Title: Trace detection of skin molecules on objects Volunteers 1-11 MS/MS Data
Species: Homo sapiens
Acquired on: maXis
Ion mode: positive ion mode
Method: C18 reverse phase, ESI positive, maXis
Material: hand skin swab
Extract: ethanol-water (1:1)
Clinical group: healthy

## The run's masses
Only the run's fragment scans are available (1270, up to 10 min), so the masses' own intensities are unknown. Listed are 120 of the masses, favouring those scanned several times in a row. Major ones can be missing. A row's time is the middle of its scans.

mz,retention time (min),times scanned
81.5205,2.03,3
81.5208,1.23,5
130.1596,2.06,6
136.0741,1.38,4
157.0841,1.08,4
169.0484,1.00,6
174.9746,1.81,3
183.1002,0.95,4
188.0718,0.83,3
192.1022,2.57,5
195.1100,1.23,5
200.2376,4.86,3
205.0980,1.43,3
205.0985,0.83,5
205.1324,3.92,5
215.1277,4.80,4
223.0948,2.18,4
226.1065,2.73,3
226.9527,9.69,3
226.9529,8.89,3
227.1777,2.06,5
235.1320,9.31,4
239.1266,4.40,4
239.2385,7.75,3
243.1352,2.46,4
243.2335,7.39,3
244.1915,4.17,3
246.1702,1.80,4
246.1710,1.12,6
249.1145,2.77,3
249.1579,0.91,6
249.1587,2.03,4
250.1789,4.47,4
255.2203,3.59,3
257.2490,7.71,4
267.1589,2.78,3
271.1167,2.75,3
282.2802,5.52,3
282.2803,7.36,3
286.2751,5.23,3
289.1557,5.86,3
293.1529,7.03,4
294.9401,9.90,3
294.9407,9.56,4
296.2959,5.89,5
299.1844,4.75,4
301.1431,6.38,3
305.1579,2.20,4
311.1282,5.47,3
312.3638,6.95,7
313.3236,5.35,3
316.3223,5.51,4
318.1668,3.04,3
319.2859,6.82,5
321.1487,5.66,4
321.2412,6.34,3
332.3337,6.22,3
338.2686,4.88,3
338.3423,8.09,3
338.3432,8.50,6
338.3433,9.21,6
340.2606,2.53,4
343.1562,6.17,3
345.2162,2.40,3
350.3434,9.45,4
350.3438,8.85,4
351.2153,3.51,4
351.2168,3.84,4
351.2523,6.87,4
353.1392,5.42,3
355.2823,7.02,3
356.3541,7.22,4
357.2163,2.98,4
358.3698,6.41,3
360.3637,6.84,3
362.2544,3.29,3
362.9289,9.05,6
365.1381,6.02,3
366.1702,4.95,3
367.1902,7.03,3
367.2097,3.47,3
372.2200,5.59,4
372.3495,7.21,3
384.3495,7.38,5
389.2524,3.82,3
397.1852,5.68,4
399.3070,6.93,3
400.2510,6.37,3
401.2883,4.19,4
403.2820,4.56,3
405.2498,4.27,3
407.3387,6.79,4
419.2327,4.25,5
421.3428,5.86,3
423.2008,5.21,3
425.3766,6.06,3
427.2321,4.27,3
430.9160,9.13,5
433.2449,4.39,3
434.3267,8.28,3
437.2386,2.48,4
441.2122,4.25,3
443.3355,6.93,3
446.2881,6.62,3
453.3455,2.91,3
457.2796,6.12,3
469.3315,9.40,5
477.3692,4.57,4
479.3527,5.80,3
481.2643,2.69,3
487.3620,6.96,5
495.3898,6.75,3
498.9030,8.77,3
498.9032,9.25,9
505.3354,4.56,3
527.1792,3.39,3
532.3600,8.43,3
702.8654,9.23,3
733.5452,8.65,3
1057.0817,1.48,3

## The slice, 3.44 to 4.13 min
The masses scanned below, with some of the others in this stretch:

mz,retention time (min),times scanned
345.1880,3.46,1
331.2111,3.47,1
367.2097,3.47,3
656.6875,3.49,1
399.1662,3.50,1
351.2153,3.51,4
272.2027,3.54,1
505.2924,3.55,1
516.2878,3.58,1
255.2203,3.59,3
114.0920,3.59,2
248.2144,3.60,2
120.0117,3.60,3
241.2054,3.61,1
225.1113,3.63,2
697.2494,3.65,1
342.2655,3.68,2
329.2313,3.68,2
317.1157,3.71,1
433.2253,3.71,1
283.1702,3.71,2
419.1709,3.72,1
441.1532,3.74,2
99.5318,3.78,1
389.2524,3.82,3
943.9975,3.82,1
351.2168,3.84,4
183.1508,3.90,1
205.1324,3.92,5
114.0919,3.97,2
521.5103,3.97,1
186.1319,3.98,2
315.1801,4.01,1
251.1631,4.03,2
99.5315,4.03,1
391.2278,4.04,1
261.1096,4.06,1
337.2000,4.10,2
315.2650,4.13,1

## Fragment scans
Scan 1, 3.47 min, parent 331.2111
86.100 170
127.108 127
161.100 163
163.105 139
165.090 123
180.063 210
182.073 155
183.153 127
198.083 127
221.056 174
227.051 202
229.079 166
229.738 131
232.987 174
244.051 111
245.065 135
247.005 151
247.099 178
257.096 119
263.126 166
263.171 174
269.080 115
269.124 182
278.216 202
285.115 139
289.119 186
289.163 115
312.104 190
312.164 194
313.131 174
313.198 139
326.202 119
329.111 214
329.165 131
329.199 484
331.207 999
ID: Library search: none. No formula scored well. Mass differences fit H2O to 313.198, C3H6 to 289.163.

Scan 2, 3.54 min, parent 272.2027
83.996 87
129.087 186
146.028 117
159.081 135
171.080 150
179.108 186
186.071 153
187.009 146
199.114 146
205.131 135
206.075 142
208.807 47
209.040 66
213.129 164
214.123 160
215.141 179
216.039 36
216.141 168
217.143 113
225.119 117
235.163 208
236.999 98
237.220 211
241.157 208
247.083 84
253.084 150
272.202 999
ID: Ion formula probably C18H26NO+.

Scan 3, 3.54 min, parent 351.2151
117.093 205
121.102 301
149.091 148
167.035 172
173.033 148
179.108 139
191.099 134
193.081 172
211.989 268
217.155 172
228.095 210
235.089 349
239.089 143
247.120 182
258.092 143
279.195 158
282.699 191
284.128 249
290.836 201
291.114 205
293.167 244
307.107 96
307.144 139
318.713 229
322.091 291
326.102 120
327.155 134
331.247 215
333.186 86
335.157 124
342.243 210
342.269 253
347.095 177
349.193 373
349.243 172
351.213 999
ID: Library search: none. No formula scored well. Small ions: 149.091 C5H13N2O3+, 121.102 C9H13+.

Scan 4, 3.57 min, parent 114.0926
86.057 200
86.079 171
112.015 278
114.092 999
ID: Ion formula probably C6H12NO+.

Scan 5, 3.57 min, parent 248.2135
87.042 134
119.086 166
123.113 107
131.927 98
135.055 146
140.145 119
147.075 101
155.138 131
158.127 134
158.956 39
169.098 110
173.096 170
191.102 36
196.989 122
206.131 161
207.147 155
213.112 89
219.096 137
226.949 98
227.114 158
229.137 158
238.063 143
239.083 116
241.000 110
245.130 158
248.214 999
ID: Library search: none. No formula scored well. Small ions: 119.086 C9H11+.

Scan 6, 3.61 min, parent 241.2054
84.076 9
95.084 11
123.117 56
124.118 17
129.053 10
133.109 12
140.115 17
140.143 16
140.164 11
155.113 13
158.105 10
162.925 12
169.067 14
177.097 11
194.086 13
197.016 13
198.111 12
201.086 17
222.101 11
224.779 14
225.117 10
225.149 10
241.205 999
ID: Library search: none. No formula scored well.

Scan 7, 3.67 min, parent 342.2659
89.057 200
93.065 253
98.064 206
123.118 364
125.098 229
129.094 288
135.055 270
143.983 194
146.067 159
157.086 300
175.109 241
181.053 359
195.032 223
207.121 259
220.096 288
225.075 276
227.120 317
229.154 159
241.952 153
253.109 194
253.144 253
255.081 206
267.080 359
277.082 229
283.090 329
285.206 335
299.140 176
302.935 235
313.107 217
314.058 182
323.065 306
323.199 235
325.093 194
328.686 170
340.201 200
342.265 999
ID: Ion formula probably C19H36NO4+. Much of the strong signal is not assigned to this ion.

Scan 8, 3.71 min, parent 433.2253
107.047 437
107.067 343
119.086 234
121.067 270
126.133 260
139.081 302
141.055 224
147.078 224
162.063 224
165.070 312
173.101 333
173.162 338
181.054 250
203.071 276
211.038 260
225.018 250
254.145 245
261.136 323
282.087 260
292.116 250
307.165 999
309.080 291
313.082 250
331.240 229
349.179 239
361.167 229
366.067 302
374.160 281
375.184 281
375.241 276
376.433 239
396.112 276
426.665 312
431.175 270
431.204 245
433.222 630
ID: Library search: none. No formula scored well. Small ions: 141.055 C7H9O3+, 119.086 C9H11+.

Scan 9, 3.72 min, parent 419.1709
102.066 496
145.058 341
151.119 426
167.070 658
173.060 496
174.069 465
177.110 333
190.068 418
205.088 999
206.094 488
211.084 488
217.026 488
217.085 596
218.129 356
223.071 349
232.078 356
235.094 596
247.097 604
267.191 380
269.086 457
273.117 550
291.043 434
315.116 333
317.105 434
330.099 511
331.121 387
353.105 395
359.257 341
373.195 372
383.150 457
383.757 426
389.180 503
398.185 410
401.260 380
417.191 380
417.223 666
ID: Ion formula probably C22H27O8+. This scan alone may not settle the call. Much of the strong signal is not assigned to this ion.

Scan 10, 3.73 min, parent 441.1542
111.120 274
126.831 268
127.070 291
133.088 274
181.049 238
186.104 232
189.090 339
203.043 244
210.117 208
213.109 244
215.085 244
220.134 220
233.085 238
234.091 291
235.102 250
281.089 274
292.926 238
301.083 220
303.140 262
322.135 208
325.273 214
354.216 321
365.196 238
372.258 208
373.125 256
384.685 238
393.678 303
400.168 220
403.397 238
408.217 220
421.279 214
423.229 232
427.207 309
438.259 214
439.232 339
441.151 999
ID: Ion formula probably C22H26NaO8+. This ion alone may not settle the call. Much of the strong signal is not assigned to this ion.

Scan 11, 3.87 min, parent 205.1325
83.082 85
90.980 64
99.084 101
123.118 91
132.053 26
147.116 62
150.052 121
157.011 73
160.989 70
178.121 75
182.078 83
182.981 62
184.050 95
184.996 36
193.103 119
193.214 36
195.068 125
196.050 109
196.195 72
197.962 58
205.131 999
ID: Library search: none. No formula scored well. Mass differences fit HCN to 178.121. Small ions: 147.116 C11H15+, 123.118 C9H15+.

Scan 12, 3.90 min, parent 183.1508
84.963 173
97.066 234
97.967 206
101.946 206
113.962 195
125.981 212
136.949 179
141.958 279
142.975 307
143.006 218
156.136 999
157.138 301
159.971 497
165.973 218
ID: Ion formula probably C10H19N2O+. The call may need more than this one scan. Much of the strong signal is not assigned to this ion.

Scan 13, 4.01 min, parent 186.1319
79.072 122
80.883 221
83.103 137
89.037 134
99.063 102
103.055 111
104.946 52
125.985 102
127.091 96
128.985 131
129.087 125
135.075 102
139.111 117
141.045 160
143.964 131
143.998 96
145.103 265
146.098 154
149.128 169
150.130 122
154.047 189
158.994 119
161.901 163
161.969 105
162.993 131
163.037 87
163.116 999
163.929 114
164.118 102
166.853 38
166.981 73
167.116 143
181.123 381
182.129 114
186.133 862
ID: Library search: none. No formula scored well. Small ions: 149.128 C6H17N2O2+.

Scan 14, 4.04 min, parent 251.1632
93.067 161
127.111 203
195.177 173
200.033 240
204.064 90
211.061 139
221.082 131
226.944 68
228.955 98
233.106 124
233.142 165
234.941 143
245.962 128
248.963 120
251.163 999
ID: Ion formula probably C13H24NaO3+. This ion alone may not settle the call.

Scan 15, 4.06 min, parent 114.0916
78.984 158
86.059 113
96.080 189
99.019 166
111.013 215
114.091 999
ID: Ion formula probably C6H12NO+. This scan alone may not settle the call.

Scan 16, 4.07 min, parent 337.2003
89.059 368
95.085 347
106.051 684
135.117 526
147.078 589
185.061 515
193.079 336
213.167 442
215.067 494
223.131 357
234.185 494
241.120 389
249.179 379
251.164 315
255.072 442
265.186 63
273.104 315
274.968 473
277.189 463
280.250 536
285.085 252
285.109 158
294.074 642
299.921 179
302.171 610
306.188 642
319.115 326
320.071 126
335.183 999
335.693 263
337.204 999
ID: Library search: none. No formula scored well. Small ions: 135.117 C10H15+, 95.085 C7H11+, 89.059 C4H9O2+.

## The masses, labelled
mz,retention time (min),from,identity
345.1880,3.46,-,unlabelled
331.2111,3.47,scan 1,unlabelled
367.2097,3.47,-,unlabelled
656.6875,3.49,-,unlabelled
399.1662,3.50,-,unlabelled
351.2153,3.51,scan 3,unlabelled
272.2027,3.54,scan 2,tentatively C18H26NO+
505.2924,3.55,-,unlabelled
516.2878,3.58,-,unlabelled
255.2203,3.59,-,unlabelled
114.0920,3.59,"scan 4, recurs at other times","tentatively C6H12NO+ (perhaps background, or a peak's tail)"
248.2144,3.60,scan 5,unlabelled
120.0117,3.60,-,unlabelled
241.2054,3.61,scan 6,unlabelled
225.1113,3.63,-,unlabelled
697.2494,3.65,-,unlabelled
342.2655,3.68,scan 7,tentatively C19H36NO4+ (the spectrum may be mixed)
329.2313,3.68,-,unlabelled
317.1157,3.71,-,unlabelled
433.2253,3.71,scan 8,unlabelled
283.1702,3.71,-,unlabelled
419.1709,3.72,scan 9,tentatively C22H27O8+ (the spectrum may be mixed)
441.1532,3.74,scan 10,tentatively C22H26NaO8+ (the spectrum may be mixed)
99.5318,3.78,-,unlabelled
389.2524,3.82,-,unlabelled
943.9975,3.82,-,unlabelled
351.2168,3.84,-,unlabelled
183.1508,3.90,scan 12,tentatively C10H19N2O+ (the spectrum may be mixed)
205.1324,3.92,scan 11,unlabelled
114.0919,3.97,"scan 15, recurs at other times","tentatively C6H12NO+ (perhaps background, or a peak's tail)"
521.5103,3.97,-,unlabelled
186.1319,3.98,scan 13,unlabelled
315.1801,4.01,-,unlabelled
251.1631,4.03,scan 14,tentatively C13H24NaO3+
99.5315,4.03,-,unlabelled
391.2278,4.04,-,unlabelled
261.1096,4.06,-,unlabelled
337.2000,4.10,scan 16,unlabelled
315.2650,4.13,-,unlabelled